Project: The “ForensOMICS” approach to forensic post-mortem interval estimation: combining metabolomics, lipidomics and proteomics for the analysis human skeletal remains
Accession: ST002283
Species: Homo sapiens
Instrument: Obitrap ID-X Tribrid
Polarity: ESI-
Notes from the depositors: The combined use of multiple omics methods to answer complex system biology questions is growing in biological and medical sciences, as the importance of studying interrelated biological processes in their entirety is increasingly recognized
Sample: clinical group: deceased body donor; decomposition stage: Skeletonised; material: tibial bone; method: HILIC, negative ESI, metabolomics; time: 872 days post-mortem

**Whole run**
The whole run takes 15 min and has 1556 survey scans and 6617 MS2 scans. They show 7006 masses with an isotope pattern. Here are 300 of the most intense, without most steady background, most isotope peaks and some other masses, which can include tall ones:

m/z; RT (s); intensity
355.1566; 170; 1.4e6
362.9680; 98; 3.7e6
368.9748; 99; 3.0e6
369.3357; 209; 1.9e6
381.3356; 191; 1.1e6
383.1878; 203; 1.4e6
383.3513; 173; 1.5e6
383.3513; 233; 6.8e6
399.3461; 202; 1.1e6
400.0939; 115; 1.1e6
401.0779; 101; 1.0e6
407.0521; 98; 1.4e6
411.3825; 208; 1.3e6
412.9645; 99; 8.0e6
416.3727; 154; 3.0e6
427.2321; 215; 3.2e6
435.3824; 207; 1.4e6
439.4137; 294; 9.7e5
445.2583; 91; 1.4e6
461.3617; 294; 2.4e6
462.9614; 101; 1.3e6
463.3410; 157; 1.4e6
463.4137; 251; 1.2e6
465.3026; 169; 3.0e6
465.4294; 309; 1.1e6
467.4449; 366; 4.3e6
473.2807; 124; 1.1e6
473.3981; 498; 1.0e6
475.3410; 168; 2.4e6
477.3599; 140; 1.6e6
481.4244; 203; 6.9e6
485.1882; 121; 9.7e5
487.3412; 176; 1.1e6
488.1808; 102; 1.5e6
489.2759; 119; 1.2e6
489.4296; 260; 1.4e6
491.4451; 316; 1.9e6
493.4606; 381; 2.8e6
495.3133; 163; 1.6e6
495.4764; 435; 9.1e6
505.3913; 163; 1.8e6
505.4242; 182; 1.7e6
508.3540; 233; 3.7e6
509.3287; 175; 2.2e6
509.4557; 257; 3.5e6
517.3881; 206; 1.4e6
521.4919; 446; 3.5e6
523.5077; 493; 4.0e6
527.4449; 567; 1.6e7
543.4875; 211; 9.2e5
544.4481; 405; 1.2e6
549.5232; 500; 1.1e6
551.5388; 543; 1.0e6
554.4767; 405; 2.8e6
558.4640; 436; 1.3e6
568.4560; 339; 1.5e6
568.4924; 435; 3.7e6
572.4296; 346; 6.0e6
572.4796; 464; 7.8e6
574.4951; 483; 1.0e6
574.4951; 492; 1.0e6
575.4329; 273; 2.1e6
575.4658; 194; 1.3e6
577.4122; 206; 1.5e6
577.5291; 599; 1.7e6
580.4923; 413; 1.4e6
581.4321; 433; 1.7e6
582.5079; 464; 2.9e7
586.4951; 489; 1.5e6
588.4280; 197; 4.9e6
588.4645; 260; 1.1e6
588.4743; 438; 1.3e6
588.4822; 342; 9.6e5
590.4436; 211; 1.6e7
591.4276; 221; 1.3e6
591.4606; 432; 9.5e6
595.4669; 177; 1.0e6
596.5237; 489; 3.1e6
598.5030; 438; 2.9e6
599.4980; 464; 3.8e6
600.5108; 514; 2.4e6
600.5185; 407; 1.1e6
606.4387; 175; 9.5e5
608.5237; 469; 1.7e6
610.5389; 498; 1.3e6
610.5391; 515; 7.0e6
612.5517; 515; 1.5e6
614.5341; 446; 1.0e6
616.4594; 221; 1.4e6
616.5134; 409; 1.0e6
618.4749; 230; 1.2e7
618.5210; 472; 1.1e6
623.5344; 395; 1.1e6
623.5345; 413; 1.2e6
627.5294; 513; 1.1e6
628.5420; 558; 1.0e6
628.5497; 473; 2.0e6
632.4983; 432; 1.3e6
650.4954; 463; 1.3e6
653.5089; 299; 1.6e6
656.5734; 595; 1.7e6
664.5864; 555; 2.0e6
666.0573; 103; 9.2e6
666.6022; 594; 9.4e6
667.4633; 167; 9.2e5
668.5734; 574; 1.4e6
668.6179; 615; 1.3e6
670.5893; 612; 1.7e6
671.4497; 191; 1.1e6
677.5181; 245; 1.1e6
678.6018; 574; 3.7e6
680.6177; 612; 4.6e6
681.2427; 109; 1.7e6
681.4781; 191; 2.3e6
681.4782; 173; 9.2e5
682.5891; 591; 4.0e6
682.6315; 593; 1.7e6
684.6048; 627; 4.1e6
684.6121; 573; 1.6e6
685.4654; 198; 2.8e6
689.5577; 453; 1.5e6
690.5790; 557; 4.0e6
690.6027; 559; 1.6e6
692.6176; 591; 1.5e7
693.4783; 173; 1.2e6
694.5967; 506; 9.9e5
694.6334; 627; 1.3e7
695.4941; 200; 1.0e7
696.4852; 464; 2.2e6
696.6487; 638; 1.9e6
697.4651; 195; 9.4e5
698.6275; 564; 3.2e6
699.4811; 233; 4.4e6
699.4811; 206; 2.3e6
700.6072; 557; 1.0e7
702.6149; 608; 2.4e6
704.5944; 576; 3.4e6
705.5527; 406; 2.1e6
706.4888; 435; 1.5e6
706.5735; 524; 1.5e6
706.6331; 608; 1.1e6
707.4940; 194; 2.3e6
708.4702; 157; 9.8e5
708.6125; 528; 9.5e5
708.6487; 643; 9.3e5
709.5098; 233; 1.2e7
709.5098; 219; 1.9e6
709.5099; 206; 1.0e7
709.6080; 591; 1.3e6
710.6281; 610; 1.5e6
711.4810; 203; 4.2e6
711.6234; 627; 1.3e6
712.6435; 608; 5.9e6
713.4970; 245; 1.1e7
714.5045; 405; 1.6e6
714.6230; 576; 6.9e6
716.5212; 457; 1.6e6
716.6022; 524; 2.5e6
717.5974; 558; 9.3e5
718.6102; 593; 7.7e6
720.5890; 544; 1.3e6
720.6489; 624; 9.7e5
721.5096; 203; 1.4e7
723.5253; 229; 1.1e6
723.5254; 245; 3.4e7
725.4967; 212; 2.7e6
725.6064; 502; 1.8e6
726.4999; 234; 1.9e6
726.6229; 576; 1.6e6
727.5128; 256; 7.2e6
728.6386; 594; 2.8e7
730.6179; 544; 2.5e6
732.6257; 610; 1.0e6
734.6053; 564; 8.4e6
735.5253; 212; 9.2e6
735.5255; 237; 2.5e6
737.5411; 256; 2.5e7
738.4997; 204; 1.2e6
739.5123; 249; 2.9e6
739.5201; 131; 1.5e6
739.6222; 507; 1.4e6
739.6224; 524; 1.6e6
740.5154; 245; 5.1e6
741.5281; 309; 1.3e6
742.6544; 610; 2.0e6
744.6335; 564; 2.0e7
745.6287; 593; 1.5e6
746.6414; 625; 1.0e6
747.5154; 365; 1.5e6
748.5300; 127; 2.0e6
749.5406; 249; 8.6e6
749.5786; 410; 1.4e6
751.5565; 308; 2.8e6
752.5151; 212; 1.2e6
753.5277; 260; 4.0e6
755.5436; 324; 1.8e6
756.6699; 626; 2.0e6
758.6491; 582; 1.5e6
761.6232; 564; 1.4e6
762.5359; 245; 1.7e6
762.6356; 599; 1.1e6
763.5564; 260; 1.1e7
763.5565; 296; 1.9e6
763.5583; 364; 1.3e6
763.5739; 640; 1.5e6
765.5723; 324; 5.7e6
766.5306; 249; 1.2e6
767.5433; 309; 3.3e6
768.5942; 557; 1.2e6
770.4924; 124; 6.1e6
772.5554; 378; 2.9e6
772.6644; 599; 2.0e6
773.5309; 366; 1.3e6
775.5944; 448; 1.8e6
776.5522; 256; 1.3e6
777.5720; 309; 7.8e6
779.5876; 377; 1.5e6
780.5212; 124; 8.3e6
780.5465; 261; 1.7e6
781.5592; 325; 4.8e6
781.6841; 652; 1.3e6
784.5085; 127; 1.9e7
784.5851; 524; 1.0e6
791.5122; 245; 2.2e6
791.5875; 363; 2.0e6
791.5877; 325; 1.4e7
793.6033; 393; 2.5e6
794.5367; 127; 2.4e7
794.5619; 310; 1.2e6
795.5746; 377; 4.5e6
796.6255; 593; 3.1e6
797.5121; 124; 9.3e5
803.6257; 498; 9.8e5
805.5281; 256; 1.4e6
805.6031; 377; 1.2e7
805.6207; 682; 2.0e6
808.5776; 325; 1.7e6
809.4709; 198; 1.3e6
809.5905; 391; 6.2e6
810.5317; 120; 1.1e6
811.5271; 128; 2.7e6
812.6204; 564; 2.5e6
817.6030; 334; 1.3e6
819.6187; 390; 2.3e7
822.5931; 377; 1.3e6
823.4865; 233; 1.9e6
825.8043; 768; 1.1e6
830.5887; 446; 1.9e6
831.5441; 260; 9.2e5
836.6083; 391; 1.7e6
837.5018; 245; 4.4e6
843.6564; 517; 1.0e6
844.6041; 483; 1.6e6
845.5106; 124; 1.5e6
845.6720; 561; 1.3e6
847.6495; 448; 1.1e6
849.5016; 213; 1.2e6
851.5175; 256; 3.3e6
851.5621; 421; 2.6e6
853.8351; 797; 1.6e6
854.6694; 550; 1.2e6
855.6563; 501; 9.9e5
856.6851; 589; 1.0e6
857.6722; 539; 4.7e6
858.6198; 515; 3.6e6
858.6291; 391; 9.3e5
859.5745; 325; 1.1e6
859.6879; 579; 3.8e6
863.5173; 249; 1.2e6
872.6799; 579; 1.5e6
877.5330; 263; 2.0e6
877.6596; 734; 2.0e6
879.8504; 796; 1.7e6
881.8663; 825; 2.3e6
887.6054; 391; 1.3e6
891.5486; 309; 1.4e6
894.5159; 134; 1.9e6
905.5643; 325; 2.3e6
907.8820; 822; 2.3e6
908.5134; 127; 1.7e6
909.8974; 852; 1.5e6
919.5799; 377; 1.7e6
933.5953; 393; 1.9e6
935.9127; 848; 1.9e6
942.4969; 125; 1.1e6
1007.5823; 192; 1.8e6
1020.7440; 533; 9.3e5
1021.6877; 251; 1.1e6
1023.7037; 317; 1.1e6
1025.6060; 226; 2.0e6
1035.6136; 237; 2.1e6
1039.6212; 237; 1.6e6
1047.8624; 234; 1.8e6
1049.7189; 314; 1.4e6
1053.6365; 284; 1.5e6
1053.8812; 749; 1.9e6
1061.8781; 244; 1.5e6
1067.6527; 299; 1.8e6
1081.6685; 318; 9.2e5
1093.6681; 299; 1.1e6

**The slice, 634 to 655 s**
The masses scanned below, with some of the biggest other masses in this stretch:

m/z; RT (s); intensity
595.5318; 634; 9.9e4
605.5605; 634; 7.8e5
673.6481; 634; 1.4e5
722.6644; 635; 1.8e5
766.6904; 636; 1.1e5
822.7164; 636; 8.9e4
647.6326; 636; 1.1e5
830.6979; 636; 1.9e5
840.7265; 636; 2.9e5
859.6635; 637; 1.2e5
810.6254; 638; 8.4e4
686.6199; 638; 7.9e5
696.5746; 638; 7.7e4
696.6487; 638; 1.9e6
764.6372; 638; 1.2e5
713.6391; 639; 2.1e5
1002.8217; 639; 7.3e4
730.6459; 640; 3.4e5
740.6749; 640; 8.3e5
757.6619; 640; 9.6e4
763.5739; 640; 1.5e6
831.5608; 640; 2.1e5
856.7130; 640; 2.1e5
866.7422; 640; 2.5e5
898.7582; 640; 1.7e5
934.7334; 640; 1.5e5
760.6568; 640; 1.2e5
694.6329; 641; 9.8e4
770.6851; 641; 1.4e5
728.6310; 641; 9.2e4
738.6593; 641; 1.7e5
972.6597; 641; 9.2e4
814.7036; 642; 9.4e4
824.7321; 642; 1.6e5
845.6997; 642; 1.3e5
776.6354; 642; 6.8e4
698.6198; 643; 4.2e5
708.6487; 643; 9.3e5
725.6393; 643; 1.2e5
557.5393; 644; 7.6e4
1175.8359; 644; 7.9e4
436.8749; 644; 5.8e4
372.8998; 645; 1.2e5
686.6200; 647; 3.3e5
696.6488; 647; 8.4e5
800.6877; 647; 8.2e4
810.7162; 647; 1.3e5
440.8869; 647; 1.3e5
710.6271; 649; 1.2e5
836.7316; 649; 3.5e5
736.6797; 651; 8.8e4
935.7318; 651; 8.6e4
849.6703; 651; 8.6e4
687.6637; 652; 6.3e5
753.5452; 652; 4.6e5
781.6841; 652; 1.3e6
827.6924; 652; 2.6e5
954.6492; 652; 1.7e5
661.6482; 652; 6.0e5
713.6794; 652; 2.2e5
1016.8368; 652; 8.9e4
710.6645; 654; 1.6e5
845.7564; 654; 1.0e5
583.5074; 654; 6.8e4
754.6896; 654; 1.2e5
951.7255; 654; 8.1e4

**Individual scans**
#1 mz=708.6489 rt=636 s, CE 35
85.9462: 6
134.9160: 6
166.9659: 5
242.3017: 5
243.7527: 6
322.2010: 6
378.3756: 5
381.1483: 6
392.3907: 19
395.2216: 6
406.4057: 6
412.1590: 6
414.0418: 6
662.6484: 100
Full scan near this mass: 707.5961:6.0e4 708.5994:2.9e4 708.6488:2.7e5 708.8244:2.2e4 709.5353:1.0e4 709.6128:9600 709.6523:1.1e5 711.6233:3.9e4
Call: The ion is C44H86NO5-.

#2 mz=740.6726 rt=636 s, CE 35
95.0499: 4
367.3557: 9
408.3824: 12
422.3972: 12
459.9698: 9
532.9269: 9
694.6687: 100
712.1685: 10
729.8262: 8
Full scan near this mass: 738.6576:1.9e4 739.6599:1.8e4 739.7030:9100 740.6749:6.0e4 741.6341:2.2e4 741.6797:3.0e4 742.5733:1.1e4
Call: The ion is C45H90NO6-. Likely class: Sphingolipids.
Annotated peaks:
m/z 367.3557 C24H47O2-
m/z 408.3824 C26H50NO2-
m/z 422.3972 C27H52NO2-
m/z 694.6687 C44H88NO4- loss of CH2O2

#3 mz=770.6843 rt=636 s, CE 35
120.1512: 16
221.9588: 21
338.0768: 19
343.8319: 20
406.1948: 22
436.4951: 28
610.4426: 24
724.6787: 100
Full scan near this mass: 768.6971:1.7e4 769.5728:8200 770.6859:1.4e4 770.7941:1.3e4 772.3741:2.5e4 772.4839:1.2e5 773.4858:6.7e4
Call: Tentative composition C46H92NO7-.

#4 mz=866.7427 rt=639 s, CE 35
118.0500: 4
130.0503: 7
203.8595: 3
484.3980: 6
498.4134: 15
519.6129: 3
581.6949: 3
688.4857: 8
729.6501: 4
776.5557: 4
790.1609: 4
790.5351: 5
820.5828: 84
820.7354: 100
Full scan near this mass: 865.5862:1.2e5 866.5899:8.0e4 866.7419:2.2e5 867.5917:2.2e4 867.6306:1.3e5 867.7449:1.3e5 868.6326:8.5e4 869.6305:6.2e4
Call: Mass differences fit CH2O2 to 820.7354.

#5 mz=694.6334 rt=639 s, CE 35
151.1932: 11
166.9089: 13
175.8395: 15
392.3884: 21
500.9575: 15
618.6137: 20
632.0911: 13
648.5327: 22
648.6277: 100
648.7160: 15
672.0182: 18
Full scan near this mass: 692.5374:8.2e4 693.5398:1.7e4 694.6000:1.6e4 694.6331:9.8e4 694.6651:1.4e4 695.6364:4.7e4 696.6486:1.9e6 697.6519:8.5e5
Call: The ion is C43H84NO5-. This scan alone may not settle the call.

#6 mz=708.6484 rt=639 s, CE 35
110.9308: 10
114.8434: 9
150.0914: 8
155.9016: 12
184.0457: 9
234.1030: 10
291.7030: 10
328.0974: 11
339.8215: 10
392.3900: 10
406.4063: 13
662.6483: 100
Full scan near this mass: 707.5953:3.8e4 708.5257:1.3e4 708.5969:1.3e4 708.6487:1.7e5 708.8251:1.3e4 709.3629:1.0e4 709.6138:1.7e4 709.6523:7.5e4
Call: Tentative composition C44H86NO5-.

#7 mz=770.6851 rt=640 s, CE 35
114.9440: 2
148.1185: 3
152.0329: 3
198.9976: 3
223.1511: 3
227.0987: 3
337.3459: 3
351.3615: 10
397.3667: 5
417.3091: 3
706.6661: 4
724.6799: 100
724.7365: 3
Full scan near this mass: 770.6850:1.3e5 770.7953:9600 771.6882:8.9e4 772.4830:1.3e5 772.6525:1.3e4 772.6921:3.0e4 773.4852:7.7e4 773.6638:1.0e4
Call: The ion is C46H92NO7-. Likely class: Sphingolipids.
Annotated peaks:
m/z 351.3615 C24H47O-
m/z 397.3667 C25H49O3-
m/z 706.6661 C45H88NO4- loss of CH2O2 + H2O
m/z 724.6799 C45H90NO5- loss of CH2O2

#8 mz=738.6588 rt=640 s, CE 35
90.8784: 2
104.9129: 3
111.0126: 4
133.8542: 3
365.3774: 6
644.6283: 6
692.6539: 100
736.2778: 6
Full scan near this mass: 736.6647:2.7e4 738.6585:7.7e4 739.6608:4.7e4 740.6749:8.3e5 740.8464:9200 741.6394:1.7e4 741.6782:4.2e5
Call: Tentative composition C45H88NO6-. Likely class: Sphingolipids.
Annotated peaks:
m/z 365.3774 C25H49O-
m/z 692.6539 C44H86NO4- loss of CH2O2

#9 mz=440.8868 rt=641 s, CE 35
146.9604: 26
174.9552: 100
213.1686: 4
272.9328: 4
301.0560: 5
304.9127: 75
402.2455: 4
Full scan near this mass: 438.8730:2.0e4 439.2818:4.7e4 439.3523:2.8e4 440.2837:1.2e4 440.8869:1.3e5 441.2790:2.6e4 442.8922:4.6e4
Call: Likely inorganic or metal-containing ion. This scan alone may not settle the call.

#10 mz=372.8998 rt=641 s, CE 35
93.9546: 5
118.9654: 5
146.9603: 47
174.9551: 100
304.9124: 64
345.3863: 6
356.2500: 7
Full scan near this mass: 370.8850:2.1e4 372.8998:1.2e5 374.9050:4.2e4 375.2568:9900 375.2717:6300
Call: Likely inorganic or metal-containing ion.

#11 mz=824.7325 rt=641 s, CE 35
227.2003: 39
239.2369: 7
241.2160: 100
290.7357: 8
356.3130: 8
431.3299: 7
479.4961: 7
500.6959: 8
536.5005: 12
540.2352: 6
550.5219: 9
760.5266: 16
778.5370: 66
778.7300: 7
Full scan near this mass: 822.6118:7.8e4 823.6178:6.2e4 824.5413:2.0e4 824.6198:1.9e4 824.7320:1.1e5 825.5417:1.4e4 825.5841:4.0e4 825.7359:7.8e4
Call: The ion is C50H98NO7-. Likely class: Fatty Acyls.
Annotated peaks:
m/z 227.2003 C14H27O2-
m/z 239.2369 C16H31O-
m/z 241.2160 C15H29O2-
m/z 431.3299 C31H43O-
m/z 536.5005 C34H66NO3-

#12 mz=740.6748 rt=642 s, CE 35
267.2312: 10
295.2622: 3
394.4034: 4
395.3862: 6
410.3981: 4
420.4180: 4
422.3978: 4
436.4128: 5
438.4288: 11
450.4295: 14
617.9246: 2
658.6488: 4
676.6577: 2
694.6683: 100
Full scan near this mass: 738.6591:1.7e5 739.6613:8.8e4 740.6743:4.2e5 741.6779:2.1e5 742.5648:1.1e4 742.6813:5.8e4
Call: The ion is C45H90NO6-. Likely class: Sphingolipids.
Annotated peaks:
m/z 267.2312 C17H31O2-
m/z 410.3981 C26H52NO2-
m/z 436.4128 C28H54NO2-
m/z 438.4288 C28H56NO2-
m/z 450.4295 C29H56NO2-
m/z 694.6683 C44H88NO4- loss of CH2O2

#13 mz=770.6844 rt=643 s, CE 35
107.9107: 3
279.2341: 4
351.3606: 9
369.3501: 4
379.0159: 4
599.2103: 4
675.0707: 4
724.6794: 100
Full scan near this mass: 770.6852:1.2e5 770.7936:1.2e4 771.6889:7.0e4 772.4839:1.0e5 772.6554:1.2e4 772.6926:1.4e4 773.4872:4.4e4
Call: Tentative composition C46H92NO7-. Likely class: Sphingolipids.
Annotated peaks:
m/z 351.3606 C24H47O-
m/z 369.3501 C27H45-
m/z 724.6794 C45H90NO5- loss of CH2O2

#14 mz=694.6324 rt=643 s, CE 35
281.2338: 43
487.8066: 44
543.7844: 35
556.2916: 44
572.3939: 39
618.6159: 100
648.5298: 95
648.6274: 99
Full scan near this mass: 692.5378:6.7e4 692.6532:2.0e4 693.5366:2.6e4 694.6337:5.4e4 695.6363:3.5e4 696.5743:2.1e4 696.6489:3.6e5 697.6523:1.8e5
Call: Tentative composition C43H84NO5-. Some main peaks are unassigned, so the spectrum may be mixed.

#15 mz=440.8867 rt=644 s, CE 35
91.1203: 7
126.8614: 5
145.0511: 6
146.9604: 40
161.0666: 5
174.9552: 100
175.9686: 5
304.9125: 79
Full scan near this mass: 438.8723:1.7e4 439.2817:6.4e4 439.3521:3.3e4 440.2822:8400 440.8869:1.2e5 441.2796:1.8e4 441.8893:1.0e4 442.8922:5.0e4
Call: Likely inorganic or metal-containing ion. This scan alone may not settle the call.

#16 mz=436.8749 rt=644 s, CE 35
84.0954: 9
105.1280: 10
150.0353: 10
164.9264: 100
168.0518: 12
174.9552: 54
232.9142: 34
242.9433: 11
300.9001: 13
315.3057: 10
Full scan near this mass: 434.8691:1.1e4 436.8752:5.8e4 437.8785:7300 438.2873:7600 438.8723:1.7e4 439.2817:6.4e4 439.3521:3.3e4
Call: Likely inorganic or metal-containing ion.

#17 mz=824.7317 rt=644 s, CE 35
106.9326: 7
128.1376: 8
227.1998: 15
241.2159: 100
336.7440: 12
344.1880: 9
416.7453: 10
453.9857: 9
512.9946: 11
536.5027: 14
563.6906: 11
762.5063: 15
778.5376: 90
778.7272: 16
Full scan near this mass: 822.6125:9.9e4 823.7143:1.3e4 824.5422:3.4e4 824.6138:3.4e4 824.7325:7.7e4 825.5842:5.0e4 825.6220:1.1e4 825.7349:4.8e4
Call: The ion is C50H98NO7-. Likely class: Fatty Acyls.
Annotated peaks:
m/z 227.1998 C14H27O2-
m/z 241.2159 C15H29O2-
m/z 536.5027 C34H66NO3-
m/z 778.7272 C49H96NO5- loss of CH2O2

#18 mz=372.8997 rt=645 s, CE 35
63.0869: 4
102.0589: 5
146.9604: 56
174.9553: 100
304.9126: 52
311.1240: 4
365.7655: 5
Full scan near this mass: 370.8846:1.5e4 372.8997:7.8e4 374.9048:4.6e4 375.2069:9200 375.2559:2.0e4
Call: Likely inorganic or metal-containing ion.

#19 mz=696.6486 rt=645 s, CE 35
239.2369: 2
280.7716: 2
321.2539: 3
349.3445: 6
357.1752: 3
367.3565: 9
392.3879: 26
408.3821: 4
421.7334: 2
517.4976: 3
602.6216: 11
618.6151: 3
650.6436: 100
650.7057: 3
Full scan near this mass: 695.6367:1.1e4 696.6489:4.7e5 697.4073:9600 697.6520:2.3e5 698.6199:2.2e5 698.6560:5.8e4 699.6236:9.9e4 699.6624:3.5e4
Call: Level 3: C42H85NO3 | [M+HCOO]- | Cer 42:0;O2 or isomer. Compound class: ceramide.
Annotated peaks:
m/z 239.2369 C16H31O-
m/z 367.3565 C24H47O2-
m/z 392.3879 C26H50NO-
m/z 408.3821 C26H50NO2-
m/z 618.6151 C41H80NO2- loss of C2H6O3
m/z 650.6436 C42H84NO3- loss of CH2O2

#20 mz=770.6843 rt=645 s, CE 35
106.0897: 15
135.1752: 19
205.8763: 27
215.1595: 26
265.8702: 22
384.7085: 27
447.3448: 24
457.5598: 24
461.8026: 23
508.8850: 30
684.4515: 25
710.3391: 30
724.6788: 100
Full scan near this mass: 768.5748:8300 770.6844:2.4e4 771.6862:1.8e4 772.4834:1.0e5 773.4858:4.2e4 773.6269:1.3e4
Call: The ion is C46H92NO7-. This scan alone may not settle the call. Some main peaks are unassigned, so the spectrum may be mixed.

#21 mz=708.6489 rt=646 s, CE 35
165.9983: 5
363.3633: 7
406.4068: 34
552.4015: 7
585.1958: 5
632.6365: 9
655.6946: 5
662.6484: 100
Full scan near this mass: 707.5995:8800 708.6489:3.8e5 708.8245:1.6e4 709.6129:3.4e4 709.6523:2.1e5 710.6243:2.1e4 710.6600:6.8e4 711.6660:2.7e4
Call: Tentative composition C44H86NO5-. This scan alone may not settle the call.

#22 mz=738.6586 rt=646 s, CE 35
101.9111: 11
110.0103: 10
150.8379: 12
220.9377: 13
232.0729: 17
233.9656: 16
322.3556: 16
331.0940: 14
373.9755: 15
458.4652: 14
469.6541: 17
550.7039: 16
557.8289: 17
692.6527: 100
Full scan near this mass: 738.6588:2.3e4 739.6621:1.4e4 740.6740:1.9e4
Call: Tentative composition C45H88NO6-.

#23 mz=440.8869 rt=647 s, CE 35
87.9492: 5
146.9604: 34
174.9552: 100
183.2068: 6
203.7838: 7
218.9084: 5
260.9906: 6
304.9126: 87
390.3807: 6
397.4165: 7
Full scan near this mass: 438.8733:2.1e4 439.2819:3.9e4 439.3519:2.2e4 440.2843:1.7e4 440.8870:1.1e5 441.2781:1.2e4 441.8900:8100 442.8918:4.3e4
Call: Likely inorganic or metal-containing ion. This scan alone may not settle the call.

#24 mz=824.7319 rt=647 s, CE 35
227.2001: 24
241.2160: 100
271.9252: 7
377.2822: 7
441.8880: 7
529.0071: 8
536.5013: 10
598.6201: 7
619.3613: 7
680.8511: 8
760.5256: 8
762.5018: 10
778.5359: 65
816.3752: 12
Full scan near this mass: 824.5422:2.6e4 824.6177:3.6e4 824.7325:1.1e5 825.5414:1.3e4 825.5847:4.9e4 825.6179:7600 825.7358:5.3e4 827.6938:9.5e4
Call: The ion is C50H98NO7-. Likely class: Fatty Acyls.
Annotated peaks:
m/z 227.2001 C14H27O2-
m/z 241.2160 C15H29O2-
m/z 377.2822 C27H37O-
m/z 536.5013 C34H66NO3-

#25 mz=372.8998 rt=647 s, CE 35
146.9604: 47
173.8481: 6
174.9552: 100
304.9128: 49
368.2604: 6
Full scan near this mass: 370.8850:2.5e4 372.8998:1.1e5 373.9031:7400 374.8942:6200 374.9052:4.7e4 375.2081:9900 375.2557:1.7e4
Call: Likely inorganic or metal-containing ion.

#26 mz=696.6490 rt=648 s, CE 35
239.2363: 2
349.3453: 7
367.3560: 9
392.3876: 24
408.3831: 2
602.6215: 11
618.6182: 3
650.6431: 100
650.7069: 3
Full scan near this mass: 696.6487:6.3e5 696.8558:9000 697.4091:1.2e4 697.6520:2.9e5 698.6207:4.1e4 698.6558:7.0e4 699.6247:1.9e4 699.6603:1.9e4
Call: C42H85NO3, [M+HCOO]-: Cer 42:0;O2 or an isomer (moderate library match). Only the total of carbons and double bonds is known. Compound class: ceramide.
Annotated peaks:
m/z 239.2363 C16H31O-
m/z 349.3453 C24H45O-
m/z 367.3560 C24H47O2-
m/z 392.3876 C26H50NO-
m/z 408.3831 C26H50NO2-
m/z 650.6431 C42H84NO3- loss of CH2O2

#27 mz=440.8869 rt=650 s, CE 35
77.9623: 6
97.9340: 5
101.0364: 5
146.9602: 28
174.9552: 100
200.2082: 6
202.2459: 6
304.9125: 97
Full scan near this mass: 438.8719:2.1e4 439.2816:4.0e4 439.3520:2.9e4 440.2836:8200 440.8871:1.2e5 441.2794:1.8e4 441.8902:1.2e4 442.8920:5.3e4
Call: Likely inorganic or metal-containing ion. This scan alone may not settle the call.

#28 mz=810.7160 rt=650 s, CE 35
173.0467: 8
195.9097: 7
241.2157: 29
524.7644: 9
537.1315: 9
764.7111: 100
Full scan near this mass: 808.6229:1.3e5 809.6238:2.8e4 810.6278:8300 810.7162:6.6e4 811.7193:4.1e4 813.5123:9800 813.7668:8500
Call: Tentative composition C49H96NO7-.
Annotated peaks:
m/z 241.2157 C15H29O2-
m/z 764.7111 C48H94NO5- loss of CH2O2

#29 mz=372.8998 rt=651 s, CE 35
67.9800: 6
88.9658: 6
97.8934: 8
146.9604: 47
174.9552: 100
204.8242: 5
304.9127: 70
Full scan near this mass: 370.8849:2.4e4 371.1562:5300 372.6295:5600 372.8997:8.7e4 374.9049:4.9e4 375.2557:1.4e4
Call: Likely inorganic or metal-containing ion.

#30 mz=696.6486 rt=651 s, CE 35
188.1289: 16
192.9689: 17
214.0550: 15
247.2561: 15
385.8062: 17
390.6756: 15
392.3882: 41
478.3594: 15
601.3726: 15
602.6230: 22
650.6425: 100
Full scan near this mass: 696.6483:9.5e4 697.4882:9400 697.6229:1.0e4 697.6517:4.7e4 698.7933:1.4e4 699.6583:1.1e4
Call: The ion is C43H86NO5-. Likely class: Sphingolipids.
Annotated peaks:
m/z 188.1289 C9H18NO3-
m/z 392.3882 C26H50NO-
m/z 602.6230 C41H80NO- loss of C2H6O4
m/z 650.6425 C42H84NO3- loss of CH2O2

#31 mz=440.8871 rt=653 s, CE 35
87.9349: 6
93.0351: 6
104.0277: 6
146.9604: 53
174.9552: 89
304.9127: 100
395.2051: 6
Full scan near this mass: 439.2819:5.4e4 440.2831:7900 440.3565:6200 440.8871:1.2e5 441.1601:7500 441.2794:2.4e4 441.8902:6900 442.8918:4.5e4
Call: Likely inorganic or metal-containing ion. This scan alone may not settle the call.

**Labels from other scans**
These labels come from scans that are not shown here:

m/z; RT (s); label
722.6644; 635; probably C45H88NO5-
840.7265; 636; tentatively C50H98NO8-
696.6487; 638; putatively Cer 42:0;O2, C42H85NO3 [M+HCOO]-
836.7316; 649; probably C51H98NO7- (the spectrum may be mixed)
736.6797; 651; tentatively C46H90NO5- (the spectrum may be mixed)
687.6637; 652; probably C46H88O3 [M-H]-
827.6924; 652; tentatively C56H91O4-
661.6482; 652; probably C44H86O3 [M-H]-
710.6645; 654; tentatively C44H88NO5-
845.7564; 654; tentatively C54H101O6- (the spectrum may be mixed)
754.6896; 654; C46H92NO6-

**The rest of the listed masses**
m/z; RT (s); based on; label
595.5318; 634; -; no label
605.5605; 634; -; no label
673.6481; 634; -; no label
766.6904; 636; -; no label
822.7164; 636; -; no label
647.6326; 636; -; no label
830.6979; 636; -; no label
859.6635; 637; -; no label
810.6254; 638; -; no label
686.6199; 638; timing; probably [M+Cl]- of the molecule that gives 696.6487 (putatively Cer 42:0;O2)
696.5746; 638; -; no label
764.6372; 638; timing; probably [M+HCOO+HCOONa]- of the molecule that gives 696.6487 (putatively Cer 42:0;O2)
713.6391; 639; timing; probably [M+NO3]- of the molecule that gives 696.6487 (putatively Cer 42:0;O2)
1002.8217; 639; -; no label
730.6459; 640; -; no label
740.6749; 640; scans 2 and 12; C45H90NO6-
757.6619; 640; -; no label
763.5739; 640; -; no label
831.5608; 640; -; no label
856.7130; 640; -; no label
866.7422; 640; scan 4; no label
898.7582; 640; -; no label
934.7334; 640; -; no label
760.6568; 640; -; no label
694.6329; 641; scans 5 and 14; probably C43H84NO5-
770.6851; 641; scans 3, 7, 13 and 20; tentatively C46H92NO7-
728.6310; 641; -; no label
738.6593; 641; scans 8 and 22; tentatively C45H88NO6-
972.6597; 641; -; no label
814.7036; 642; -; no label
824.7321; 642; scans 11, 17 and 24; C50H98NO7-
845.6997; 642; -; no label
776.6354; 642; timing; probably [M+HCOO+HCOONa]- of the molecule that gives 708.6487 (C43H85NO3)
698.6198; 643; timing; probably [M+Cl]- of the molecule that gives 708.6487 (C43H85NO3)
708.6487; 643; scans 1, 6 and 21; probably C44H86NO5-, which with 698.6198, 725.6393 and 776.6354 fits [M+HCOO]- of C43H85NO3
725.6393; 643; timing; probably [M+NO3]- of the molecule that gives 708.6487 (C43H85NO3)
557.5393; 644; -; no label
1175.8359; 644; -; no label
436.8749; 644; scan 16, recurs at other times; probably an inorganic or metal-containing ion (perhaps background, or a peak's tail)
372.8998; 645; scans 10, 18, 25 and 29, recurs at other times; probably an inorganic or metal-containing ion (perhaps background, or a peak's tail)
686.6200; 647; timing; probably [M+Cl]- of the molecule that gives 696.6488 (tentatively Cer 42:0;O2 or an isomer)
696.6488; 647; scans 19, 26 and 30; tentatively Cer 42:0;O2 or an isomer, C42H85NO3 [M+HCOO]-
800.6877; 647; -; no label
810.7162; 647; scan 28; tentatively C49H96NO7-
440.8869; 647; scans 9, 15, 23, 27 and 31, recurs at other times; probably an inorganic or metal-containing ion (perhaps background, or a peak's tail)
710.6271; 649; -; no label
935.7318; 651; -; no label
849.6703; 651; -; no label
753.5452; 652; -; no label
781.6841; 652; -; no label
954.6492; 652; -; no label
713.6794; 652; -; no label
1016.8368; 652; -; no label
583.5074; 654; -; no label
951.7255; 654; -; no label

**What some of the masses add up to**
- At 638 s, 4 masses probably come from one molecule, putatively Cer 42:0;O2 (C42H85NO3): 696.6487 [M+HCOO]-, 686.6199 [M+Cl]-, 713.6391 [M+NO3]- and 764.6372 [M+HCOO+HCOONa]-.
- At 643 s, 4 masses probably come from one molecule, C43H85NO3: 708.6487 [M+HCOO]-, 698.6198 [M+Cl]-, 725.6393 [M+NO3]- and 776.6354 [M+HCOO+HCOONa]-.
- At 647 s, 2 masses probably come from one molecule, tentatively Cer 42:0;O2 or an isomer (C42H85NO3): 696.6488 [M+HCOO]- and 686.6200 [M+Cl]-.